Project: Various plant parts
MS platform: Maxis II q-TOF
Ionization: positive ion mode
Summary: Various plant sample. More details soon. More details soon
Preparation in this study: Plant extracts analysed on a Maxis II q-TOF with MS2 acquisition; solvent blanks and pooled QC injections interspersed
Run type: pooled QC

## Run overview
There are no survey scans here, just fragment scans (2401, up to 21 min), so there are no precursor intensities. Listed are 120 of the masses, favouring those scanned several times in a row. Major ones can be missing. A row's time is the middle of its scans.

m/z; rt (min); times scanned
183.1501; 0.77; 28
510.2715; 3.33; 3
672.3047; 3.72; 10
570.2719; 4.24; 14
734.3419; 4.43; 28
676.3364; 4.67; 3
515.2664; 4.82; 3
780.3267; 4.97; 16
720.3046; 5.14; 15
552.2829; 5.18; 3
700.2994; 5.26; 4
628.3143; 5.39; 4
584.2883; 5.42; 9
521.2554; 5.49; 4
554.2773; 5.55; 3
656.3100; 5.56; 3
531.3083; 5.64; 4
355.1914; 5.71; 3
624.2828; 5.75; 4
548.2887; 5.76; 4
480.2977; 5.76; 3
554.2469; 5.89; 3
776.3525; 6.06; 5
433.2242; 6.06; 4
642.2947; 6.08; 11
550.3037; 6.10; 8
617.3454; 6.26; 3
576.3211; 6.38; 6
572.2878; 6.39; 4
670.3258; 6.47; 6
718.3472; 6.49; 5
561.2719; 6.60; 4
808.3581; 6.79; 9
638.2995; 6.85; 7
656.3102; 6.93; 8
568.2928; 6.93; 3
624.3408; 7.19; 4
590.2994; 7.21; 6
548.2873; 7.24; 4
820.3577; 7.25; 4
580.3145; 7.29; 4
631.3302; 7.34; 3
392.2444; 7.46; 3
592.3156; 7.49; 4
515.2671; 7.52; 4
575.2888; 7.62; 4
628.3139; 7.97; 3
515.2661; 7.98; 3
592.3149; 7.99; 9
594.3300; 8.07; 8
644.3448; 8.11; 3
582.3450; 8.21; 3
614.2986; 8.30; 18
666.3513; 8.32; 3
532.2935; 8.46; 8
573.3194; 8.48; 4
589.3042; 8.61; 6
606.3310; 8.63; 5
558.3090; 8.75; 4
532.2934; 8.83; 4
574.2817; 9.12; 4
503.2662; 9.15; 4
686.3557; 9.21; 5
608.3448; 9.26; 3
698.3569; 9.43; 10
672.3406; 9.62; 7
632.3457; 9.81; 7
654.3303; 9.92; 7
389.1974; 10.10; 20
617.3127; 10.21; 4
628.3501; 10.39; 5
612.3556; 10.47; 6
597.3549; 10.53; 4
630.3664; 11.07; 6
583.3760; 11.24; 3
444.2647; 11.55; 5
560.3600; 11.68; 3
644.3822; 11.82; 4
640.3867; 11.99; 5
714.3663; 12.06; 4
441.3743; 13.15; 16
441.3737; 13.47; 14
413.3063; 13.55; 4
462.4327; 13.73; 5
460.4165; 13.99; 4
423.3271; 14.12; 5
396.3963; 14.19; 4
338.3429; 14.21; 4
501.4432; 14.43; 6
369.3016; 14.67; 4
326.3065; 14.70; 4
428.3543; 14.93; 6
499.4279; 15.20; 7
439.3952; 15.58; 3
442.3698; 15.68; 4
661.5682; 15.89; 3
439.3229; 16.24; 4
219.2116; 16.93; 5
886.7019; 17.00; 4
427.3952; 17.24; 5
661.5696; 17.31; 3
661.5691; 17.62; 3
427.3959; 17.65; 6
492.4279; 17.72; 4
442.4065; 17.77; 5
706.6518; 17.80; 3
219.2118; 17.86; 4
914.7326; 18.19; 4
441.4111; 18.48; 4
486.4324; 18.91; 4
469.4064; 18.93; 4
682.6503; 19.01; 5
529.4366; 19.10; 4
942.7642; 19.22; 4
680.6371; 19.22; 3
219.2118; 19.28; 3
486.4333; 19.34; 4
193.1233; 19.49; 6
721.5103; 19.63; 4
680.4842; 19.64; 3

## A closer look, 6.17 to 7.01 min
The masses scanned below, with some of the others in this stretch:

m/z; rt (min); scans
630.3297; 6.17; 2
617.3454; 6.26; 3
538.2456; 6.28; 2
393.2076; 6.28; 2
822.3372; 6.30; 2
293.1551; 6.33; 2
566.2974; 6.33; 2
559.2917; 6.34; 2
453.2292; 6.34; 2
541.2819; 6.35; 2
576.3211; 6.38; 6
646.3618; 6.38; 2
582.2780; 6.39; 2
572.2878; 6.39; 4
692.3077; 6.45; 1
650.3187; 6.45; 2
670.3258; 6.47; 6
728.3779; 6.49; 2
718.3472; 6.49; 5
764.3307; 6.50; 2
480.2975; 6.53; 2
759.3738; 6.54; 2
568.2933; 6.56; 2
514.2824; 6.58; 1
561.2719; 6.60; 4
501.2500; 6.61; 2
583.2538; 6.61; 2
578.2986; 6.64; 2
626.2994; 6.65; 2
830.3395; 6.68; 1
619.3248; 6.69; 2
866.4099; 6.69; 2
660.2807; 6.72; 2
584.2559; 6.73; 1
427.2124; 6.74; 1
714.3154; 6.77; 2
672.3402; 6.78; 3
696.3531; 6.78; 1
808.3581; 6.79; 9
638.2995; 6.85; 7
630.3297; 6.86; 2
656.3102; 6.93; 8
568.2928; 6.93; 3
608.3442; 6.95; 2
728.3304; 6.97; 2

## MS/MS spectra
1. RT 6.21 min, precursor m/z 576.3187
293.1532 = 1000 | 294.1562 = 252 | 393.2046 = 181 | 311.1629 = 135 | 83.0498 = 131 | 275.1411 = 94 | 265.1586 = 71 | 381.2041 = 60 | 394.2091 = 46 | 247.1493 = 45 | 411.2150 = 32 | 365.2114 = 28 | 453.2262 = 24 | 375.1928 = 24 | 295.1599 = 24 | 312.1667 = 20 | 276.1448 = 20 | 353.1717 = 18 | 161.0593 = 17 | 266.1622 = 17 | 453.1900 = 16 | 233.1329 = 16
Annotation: Assigned product ions: 311.1629 C20H23O3+, 293.1532 C20H21O2+, 275.1411 C20H19O+, 83.0498 C5H7O+. Tentatively CC=C(C)C(=O)OCC1(C)C2C3C=C(COC(C)=O)CC4(O)C(=O)C(C)=CC4C3(O)C(C)CC21OC(=O)C(C)C or a related isomer (C31H42O9, [M+NH4]+). Confidence 0.51.
Chance of each structure for C31H42O9 [M+NH4]+:
  CC=C(C)C(=O)OCC1(C)C2C3C=C(COC(C)=O)CC4(O)C(=O)C(C)=CC4C3(O)C(C)CC21OC(=O)C(C)C 0.18
  CC=C(C)C(=O)OC12CC(C)C3(O)C(C=C(COC(C)=O)CC4(O)C(=O)C(C)=CC43)C1C2(C)COC(=O)C(C)C 0.11
  none of these 0.71

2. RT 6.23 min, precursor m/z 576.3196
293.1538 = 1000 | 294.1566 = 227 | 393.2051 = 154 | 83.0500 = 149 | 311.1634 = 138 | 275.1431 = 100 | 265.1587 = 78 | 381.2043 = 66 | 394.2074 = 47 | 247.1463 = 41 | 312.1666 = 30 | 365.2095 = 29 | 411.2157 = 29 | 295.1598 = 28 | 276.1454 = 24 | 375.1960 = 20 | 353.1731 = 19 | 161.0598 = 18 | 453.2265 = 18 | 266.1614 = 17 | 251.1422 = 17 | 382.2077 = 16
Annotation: C31H46NO9+; most likely C31H42O9 as [M+NH4]+. No structure assigned. This scan alone may not settle the call. Confidence 0.91.
Chance of each structure for C31H42O9 [M+NH4]+:
  CC=C(C)C(=O)OCC1(C)C2C3C=C(COC(C)=O)CC4(O)C(=O)C(C)=CC4C3(O)C(C)CC21OC(=O)C(C)C 0.31
  CC=C(C)C(=O)OC12CC(C)C3(O)C(C=C(COC(C)=O)CC4(O)C(=O)C(C)=CC43)C1C2(C)COC(=O)C(C)C 0.10
  none of these 0.59

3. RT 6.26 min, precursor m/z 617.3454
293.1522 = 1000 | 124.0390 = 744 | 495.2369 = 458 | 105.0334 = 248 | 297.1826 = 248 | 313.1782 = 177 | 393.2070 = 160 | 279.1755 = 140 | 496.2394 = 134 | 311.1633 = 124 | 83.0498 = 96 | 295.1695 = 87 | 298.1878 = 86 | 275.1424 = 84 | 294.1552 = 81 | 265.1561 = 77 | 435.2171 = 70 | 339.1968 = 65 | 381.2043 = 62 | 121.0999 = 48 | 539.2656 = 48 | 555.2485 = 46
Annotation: Ion formula probably C33H49N2O9+. Another ion of the same compound would help confirm this. Confidence 0.89.

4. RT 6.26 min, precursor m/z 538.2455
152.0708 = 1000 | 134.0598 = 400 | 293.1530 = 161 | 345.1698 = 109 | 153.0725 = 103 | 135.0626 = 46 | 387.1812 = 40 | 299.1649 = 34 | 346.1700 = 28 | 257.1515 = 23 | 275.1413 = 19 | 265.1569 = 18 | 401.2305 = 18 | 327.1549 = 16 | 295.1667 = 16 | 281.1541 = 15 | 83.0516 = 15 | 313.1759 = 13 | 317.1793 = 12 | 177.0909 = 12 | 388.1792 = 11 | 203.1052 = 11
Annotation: Peaks explained: 152.0708 C8H10NO2+, 134.0598 C8H8NO+. C30H36NO8+; most likely C30H35NO8 as [M+H]+. No structure assigned. Confidence 0.78.
Chance of each structure for C30H35NO8 [M+H]+:
  CNc1ccccc1C(=O)OC1C(C)C2(O)C(C=C(C=O)CC3(O)C(=O)C(C)=CC32)C2C(C)(C)C12OC(C)=O (in silico) 0.05
  CNc1ccccc1C(=O)OC1C(C)C2(O)C3C=C(C)C(=O)C3CC(CC=O)=CC2C2C(C)(C)C12OC(=O)O 0.05
  none of these 0.90

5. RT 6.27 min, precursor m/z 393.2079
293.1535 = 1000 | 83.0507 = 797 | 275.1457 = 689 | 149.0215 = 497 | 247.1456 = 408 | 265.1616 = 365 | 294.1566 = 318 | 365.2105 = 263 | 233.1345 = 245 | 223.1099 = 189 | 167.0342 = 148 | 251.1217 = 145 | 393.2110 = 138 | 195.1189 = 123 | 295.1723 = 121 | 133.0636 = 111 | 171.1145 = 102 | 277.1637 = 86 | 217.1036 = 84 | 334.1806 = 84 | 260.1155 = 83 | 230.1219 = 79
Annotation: Mass differences fit CO to 365.2105. By mass alone: 83.0507 C5H7O+.

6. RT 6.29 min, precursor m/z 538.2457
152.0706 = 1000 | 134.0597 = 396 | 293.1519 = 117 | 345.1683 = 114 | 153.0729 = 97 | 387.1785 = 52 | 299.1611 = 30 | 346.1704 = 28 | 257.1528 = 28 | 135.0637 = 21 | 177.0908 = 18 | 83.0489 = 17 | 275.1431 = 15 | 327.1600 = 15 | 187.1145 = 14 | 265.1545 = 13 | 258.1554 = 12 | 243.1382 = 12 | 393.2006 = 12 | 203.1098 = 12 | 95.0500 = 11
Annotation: Assigned product ions: 293.1519 C20H21O2+, 152.0706 C8H10NO2+, 134.0597 C8H8NO+. C30H36NO8+; most likely C30H35NO8 as [M+H]+. No structure assigned. Confidence 0.78. Class: Prenol lipids.
Chance of each structure for C30H35NO8 [M+H]+:
  CNc1ccccc1C(=O)OC1C(C)C2(O)C(C=C(C=O)CC3(O)C(=O)C(C)=CC32)C2C(C)(C)C12OC(C)=O (in silico) 0.05
  CNc1ccccc1C(=O)OC1C(C)C2(O)C3C=C(C)C(=O)C3CC(CC=O)=CC2C2C(C)(C)C12OC(=O)O 0.05
  none of these 0.90

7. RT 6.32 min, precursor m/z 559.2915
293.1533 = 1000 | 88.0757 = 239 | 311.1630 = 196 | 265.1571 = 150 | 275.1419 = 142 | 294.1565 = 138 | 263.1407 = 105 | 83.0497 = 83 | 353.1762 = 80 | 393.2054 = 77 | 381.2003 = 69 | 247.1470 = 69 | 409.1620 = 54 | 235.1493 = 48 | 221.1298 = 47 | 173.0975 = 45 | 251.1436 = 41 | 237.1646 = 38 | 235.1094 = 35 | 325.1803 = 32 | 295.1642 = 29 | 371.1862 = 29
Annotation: Comes out with scan 1, and the two masses fit one molecule, C31H42O9, as [M+NH4]+ there and [M+H]+ here. That would make the ion C31H43O9+.

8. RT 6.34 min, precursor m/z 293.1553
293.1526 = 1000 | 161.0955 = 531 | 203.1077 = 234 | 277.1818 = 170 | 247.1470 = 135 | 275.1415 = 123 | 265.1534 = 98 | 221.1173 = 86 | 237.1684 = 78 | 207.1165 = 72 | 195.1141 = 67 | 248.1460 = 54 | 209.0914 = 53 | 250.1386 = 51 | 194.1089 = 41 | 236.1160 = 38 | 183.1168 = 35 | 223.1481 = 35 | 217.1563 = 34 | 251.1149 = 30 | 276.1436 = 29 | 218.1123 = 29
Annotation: Ion formula probably C20H21O2+. This scan alone may not settle the call. Confidence 0.75.

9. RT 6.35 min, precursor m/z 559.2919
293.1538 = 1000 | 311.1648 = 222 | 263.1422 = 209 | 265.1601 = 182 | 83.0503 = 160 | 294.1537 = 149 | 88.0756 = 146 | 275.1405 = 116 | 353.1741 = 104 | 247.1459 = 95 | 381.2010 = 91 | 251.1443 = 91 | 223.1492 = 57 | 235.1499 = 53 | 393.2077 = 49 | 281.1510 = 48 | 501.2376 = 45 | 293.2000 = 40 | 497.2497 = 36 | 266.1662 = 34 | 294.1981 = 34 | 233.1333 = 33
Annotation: Comes out with scan 1, and the two masses fit one molecule, C31H42O9, as [M+NH4]+ there and [M+H]+ here. So this ion is probably C31H43O9+.
Chance of each structure for C31H42O9 [M+H]+:
  CC=C(C)C(=O)OCC1(C)C2C3C=C(COC(C)=O)CC4(O)C(=O)C(C)=CC4C3(O)C(C)CC21OC(=O)C(C)C 0.18
  CC=C(C)C(=O)OC12CC(C)C3(O)C(C=C(COC(C)=O)CC4(O)C(=O)C(C)=CC43)C1C2(C)COC(=O)C(C)C 0.09
  none of these 0.73

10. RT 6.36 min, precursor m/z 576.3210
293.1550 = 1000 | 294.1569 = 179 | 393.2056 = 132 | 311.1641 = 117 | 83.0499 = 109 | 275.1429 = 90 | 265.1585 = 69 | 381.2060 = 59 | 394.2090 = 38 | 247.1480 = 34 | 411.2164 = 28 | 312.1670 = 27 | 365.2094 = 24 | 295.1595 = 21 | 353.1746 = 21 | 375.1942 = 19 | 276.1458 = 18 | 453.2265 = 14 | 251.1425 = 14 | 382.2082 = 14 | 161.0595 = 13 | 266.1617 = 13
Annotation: C31H46NO9+; most likely C31H42O9 as [M+NH4]+. No structure assigned. This scan alone may not settle the call. Confidence 0.88.
Chance of each structure for C31H42O9 [M+NH4]+:
  CC=C(C)C(=O)OCC1(C)C2C3C=C(COC(C)=O)CC4(O)C(=O)C(C)=CC4C3(O)C(C)CC21OC(=O)C(C)C 0.28
  CC=C(C)C(=O)OC12CC(C)C3(O)C(C=C(COC(C)=O)CC4(O)C(=O)C(C)=CC43)C1C2(C)COC(=O)C(C)C 0.09
  none of these 0.63

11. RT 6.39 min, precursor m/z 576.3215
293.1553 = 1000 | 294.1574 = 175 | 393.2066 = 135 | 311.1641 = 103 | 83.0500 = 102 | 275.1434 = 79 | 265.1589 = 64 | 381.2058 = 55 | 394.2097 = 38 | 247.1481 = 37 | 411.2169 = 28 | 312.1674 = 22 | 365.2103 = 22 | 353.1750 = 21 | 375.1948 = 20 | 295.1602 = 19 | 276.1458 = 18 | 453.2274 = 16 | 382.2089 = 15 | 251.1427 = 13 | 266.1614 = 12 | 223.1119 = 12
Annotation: C31H46NO9+; most likely C31H42O9 as [M+NH4]+. No structure assigned. This scan alone may not settle the call. Confidence 0.90.
Chance of each structure for C31H42O9 [M+NH4]+:
  CC=C(C)C(=O)OCC1(C)C2C3C=C(COC(C)=O)CC4(O)C(=O)C(C)=CC4C3(O)C(C)CC21OC(=O)C(C)C 0.28
  CC=C(C)C(=O)OC12CC(C)C3(O)C(C=C(COC(C)=O)CC4(O)C(=O)C(C)=CC43)C1C2(C)COC(=O)C(C)C 0.09
  none of these 0.63

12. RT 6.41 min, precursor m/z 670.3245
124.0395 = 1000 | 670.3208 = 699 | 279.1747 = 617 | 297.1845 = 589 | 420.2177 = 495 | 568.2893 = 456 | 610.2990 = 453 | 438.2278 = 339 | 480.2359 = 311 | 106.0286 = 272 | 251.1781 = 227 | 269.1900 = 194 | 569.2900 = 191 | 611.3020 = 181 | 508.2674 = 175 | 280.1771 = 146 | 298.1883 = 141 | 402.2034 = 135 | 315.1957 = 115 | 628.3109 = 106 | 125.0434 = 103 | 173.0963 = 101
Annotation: Assigned product ions: 297.1845 C20H25O2+, 279.1747 C20H23O+, 124.0395 C6H6NO2+. Tentatively C=C1CC(OC(C)=O)C(OC(=O)c2cccnc2)C(C)(C)C=CC(C)C(=O)C2(OC(C)=O)CC(C)C(OC(=O)C(C)C)C2C1OC(C)=O or a related isomer (C36H47NO11, [M+H]+). Confidence 0.51.
Chance of each structure for C36H47NO11 [M+H]+:
  C=C1CC(OC(C)=O)C(OC(=O)c2cccnc2)C(C)(C)C=CC(C)C(=O)C2(OC(C)=O)CC(C)C(OC(=O)C(C)C)C2C1OC(C)=O 0.24
  Esulatin M, (rel)-, C=C1C(OC(=O)C(C)C)CC(OC(=O)c2cccnc2)C(C)(C)C=CC(C)C(=O)C2(OC(C)=O)CC(C)C(OC(C)=O)C2C1OC(C)=O 0.09
  none of these 0.67

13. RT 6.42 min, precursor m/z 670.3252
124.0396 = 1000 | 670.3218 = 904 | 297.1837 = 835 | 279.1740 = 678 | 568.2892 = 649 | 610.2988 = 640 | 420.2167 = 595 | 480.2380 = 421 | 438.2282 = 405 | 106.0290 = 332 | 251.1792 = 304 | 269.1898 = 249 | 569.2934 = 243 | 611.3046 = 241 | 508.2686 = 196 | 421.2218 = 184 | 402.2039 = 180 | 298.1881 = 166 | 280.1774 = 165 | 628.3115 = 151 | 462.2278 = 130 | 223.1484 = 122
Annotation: Assigned product ions: 297.1837 C20H25O2+, 124.0396 C6H6NO2+. Tentatively C=C1CC(OC(C)=O)C(OC(=O)c2cccnc2)C(C)(C)C=CC(C)C(=O)C2(OC(C)=O)CC(C)C(OC(=O)C(C)C)C2C1OC(C)=O or a related isomer (C36H47NO11, [M+H]+). Confidence 0.51.
Chance of each structure for C36H47NO11 [M+H]+:
  C=C1CC(OC(C)=O)C(OC(=O)c2cccnc2)C(C)(C)C=CC(C)C(=O)C2(OC(C)=O)CC(C)C(OC(=O)C(C)C)C2C1OC(C)=O 0.24
  Esulatin M, (rel)-, C=C1C(OC(=O)C(C)C)CC(OC(=O)c2cccnc2)C(C)(C)C=CC(C)C(=O)C2(OC(C)=O)CC(C)C(OC(C)=O)C2C1OC(C)=O 0.09
  none of these 0.67

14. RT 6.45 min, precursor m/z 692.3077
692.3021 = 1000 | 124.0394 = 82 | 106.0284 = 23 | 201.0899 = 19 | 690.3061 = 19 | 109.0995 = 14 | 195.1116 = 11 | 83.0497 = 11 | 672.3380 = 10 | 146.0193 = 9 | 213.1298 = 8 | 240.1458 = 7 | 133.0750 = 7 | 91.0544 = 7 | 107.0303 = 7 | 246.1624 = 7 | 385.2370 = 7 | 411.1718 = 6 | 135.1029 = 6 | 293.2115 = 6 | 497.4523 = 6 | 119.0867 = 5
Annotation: Comes out with scan 12, and together they fit one molecule, C36H47NO11, as [M+H]+ there and [M+Na]+ here. So this ion is probably C36H47NNaO11+.

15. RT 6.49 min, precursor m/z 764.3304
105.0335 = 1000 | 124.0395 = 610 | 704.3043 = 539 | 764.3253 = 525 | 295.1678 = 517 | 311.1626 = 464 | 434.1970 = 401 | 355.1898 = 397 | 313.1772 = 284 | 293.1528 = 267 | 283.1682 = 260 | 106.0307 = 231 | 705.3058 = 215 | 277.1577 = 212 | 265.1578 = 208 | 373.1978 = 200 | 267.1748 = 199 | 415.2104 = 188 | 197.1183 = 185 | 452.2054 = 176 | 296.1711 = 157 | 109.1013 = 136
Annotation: Assigned ions: 124.0395 C6H6NO2+, 105.0335 C7H5O+. Ion formula probably C41H50NO13+. Confidence 0.75.

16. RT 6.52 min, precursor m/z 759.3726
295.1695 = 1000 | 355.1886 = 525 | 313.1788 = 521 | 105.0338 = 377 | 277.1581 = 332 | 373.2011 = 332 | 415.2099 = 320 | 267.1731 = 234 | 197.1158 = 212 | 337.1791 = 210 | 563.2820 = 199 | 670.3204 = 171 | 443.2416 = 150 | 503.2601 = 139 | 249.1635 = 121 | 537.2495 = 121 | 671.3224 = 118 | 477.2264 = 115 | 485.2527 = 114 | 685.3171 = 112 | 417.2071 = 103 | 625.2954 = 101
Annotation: Ion formula probably C39H55N2O13+. Another ion of the same compound would help confirm this. Confidence 0.70.

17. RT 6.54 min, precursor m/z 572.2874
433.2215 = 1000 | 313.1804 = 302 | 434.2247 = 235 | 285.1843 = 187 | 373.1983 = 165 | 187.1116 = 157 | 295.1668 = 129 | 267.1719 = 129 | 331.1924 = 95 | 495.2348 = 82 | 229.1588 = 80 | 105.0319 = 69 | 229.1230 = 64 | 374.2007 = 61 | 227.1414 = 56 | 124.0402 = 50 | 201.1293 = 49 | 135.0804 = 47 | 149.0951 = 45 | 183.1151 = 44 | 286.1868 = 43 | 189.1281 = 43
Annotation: C31H42NO9+; most likely C31H38O9 as [M+NH4]+. No structure assigned. This scan alone may not settle the call. Confidence 0.82.

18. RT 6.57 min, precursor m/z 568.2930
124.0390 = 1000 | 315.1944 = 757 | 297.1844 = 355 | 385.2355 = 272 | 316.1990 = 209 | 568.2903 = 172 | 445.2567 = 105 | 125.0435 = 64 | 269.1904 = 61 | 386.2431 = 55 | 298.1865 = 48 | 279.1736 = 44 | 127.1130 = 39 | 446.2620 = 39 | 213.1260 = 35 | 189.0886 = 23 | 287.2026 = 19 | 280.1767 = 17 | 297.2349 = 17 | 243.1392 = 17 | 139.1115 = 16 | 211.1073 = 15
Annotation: Assigned ions: 445.2567 C26H37O6+, 385.2355 C24H33O4+, 315.1944 C20H27O3+, 297.1844 C20H25O2+, 269.1904 C19H25O+, 124.0390 C6H6NO2+. C32H42NO8+; most likely C32H41NO8 as [M+H]+. No structure assigned. Confidence 0.75.
Chance of each structure for C32H41NO8 [M+H]+:
  CC(=O)OC1(C)C(OC(=O)C(C)C)C(OC(=O)c2cccnc2)C2(C)C(C)=CCCC2C1(C)CCC1=CC(=O)OC1 (in silico) 0.10
  CCCC(=O)OC1C(C)CC2(OC(C)=O)C(=O)C(C)=CC3C(CCC4(CO4)C(OC(=O)c4cccnc4)C12)C3(C)C (in silico) 0.05
  none of these 0.85

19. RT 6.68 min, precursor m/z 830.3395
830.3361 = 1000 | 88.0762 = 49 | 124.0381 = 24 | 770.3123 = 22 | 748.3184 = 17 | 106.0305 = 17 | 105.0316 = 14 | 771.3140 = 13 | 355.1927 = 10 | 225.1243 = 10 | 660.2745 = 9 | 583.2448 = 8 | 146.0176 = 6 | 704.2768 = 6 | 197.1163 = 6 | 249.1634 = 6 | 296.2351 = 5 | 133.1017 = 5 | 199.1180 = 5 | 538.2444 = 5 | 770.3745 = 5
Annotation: Peaks explained: 583.2448 C30H40NaO10+, 133.1017 C10H13+, 88.0762 C4H10NO+. Likely Jatrophane 3, C=C1C(OC(=O)C(C)C)C(O)C(OC(=O)c2cccnc2)C(C)(C)C=CC(C)C(OC(C)=O)C2(O)CC(C)(OC(C)=O)C(OC(=O)c3ccccc3)C2C1OC(C)=O (C43H53NO14, [M+Na]+). Confidence 0.72.
Chance of each structure for C43H53NO14 [M+Na]+:
  Jatrophane 3, C=C1C(OC(=O)C(C)C)C(O)C(OC(=O)c2cccnc2)C(C)(C)C=CC(C)C(OC(C)=O)C2(O)CC(C)(OC(C)=O)C(OC(=O)c3ccccc3)C2C1OC(C)=O 0.72
  none of these 0.28

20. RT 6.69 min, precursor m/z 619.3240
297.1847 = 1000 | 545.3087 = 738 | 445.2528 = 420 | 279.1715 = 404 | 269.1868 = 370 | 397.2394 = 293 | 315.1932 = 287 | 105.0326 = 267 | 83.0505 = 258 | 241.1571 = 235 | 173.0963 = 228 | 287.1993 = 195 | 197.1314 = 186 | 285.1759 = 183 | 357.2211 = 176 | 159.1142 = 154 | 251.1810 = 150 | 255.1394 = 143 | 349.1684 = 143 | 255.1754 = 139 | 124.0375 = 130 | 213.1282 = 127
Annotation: Ion formula probably C32H47N2O10+. Another ion of the same compound would help confirm this. Confidence 0.90.

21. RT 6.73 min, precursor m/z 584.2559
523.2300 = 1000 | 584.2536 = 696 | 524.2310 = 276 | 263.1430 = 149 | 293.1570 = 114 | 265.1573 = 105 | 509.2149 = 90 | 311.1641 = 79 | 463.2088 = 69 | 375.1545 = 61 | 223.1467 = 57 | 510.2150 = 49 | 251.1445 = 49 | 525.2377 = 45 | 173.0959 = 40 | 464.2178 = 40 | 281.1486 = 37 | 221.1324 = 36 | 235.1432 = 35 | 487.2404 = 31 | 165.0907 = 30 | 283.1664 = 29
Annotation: Candidate ion formulas, none certain: C24H42NO15+, score 0.31.

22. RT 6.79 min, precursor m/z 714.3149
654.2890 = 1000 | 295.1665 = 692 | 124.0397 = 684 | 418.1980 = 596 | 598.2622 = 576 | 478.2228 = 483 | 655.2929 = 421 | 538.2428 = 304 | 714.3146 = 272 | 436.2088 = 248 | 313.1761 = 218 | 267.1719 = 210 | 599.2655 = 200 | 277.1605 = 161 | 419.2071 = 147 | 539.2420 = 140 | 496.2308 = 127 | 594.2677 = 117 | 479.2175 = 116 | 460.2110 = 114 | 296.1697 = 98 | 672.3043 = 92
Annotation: C37H48NO13+; most likely C37H47NO13 as [M+H]+. No structure assigned. This scan alone may not settle the call. Confidence 0.89.

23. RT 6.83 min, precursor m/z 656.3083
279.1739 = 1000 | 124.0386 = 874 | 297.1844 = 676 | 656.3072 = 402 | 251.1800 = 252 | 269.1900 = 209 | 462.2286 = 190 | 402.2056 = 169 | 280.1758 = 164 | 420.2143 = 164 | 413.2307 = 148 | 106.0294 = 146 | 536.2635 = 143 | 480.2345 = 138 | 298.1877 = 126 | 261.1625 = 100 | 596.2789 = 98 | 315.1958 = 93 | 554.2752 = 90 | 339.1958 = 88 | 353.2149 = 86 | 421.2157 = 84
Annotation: Peaks explained: 297.1844 C20H25O2+, 279.1739 C20H23O+, 251.1800 C19H23+, 124.0386 C6H6NO2+. C35H46NO11+; most likely C35H45NO11 as [M+H]+. No structure assigned. Confidence 0.84.

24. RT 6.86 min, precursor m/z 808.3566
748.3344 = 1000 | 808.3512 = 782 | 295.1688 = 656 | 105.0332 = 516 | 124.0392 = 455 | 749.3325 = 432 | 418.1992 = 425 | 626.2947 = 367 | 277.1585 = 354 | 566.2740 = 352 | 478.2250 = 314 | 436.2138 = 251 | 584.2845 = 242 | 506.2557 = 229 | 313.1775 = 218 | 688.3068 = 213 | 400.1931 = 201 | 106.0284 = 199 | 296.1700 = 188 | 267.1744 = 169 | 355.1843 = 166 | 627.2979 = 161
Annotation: Peaks explained: 748.3344 C41H50NO12+, 295.1688 C20H23O2+, 105.0332 C7H5O+. Tentatively Jatrophane 3, C=C1C(OC(=O)C(C)C)C(O)C(OC(=O)c2cccnc2)C(C)(C)C=CC(C)C(OC(C)=O)C2(O)CC(C)(OC(C)=O)C(OC(=O)c3ccccc3)C2C1OC(C)=O or a related isomer (C43H53NO14, [M+H]+). Confidence 0.51.
Chance of each structure for C43H53NO14 [M+H]+:
  Jatrophane 3, C=C1C(OC(=O)C(C)C)C(O)C(OC(=O)c2cccnc2)C(C)(C)C=CC(C)C(OC(C)=O)C2(O)CC(C)(OC(C)=O)C(OC(=O)c3ccccc3)C2C1OC(C)=O 0.10
  none of these 0.90

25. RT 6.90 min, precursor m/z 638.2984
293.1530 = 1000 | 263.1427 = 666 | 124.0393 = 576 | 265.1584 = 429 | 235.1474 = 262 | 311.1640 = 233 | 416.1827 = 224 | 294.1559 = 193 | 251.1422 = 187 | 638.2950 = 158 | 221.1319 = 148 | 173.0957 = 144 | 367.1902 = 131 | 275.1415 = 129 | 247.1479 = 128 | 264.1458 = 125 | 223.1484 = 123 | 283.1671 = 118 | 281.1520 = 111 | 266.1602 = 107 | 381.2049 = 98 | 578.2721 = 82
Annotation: C35H44NO10+; most likely C35H43NO10 as [M+H]+. No structure assigned. This scan alone may not settle the call. Confidence 0.73.
Chance of each structure for C35H43NO10 [M+H]+:
  C=C(C)C1C=CC(OC(=O)c2cccnc2)C23COC(C)(C(=O)C4(OC(C)=O)CC(C)C(OC(=O)CC)C4C2OC(=O)CCC)C13 0.07
  C=C(C)C1C=CC(OC(=O)c2ccccn2)C23COC(C)(C(=O)C4(OC(C)=O)CC(C)C(OC(=O)CC)C4C2OC(=O)CCC)C13 0.03
  C=C(C)C1C=CC(OC(=O)c2cccnc2)C23COC(C)(C(=O)C4(OC(C)=O)CC(C)C(OC(=O)CCC)C4C2OC(=O)CC)C13 0.03
  C=C(C)C1C=CC(OC(=O)c2ccccn2)C23COC(C)(C(=O)C4(OC(C)=O)CC(C)C(OC(=O)CCC)C4C2OC(=O)CC)C13 0.03
  none of these 0.84

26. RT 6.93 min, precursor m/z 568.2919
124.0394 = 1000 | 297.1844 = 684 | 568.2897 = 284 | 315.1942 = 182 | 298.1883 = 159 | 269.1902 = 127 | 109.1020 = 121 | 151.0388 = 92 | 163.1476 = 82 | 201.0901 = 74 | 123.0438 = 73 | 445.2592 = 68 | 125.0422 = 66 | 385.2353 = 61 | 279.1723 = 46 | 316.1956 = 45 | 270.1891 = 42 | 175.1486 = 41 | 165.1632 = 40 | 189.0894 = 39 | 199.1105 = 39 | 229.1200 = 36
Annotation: Peaks explained: 315.1942 C20H27O3+, 297.1844 C20H25O2+, 124.0394 C6H6NO2+. C32H42NO8+; most likely C32H41NO8 as [M+H]+. No structure assigned. Confidence 0.71.

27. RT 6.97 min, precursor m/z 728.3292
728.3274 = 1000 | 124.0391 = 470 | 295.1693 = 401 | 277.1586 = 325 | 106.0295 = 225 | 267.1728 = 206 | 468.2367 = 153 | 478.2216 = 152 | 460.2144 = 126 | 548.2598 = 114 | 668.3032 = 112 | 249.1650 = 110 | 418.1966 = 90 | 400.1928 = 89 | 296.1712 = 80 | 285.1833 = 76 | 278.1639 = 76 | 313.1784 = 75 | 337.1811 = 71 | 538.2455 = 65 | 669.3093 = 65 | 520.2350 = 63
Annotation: Assigned product ions: 295.1693 C20H23O2+, 124.0391 C6H6NO2+. Ion formula probably C38H50NO13+. Confidence 0.67.

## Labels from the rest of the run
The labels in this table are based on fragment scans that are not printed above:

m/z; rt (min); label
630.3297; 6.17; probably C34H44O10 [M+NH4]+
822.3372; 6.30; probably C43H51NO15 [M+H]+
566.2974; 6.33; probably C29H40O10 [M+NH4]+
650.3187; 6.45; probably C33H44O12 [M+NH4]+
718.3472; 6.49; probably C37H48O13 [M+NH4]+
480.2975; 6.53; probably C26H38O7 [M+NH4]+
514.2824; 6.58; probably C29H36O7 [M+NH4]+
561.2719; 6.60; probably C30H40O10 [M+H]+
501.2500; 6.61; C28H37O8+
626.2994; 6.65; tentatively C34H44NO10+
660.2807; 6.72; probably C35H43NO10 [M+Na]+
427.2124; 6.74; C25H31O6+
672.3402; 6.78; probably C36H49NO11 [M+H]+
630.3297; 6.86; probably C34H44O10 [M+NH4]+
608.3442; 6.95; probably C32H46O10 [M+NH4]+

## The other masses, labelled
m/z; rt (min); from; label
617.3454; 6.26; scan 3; tentatively C33H49N2O9+
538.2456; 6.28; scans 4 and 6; probably C30H35NO8 [M+H]+
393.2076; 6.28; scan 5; not assigned
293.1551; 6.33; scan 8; tentatively C20H21O2+
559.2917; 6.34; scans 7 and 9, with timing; probably [M+H]+ of the molecule that gives 576.3211 (C31H42O9)
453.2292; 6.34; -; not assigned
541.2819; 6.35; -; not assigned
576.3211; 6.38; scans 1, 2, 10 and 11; tentatively CC=C(C)C(=O)OCC1(C)C2C3C=C(COC(C)=O)CC4(O)C(=O)C(C)=CC4C3(O)C(C)CC21OC(=O)C(C)C or an isomer, C31H42O9 [M+NH4]+
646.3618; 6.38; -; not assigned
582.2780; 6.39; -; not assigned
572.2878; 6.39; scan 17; probably C31H38O9 [M+NH4]+
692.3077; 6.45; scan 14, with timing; probably [M+Na]+ of the molecule that gives 670.3258 (C36H47NO11)
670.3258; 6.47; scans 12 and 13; tentatively C=C1CC(OC(C)=O)C(OC(=O)c2cccnc2)C(C)(C)C=CC(C)C(=O)C2(OC(C)=O)CC(C)C(OC(=O)C(C)C)C2C1OC(C)=O or an isomer, C36H47NO11 [M+H]+
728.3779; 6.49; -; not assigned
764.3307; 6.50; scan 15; tentatively C41H50NO13+
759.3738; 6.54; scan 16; tentatively C39H55N2O13+
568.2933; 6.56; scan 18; probably C32H41NO8 [M+H]+
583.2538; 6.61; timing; probably [M+Na]+ of the molecule that gives 561.2719 (C30H40O10)
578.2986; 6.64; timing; probably [M+NH4]+ of the molecule that gives 561.2719 (C30H40O10)
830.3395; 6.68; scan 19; likely Jatrophane 3, C43H53NO14 [M+Na]+
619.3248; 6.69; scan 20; tentatively C32H47N2O10+
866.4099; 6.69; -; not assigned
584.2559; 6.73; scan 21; not assigned
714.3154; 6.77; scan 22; probably C37H47NO13 [M+H]+
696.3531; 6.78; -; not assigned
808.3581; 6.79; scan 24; tentatively Jatrophane 3 or an isomer, C43H53NO14 [M+H]+
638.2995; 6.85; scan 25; probably C35H43NO10 [M+H]+
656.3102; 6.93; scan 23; probably C35H45NO11 [M+H]+
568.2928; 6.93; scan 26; probably C32H41NO8 [M+H]+
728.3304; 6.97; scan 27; tentatively C38H50NO13+

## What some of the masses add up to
- At 6.38 min, 2 masses probably come from one molecule, tentatively CC=C(C)C(=O)OCC1(C)C2C3C=C(COC(C)=O)CC4(O)C(=O)C(C)=CC4C3(O)C(C)CC21OC(=O)C(C)C or an isomer (C31H42O9): 576.3211 [M+NH4]+ and 559.2917 [M+H]+.
- At 6.47 min, 2 masses probably come from one molecule, tentatively C=C1CC(OC(C)=O)C(OC(=O)c2cccnc2)C(C)(C)C=CC(C)C(=O)C2(OC(C)=O)CC(C)C(OC(=O)C(C)C)C2C1OC(C)=O or an isomer (C36H47NO11): 670.3258 [M+H]+ and 692.3077 [M+Na]+.
- At 6.60 min, 3 masses probably come from one molecule, C30H40O10: 561.2719 [M+H]+, 583.2538 [M+Na]+ and 578.2986 [M+NH4]+.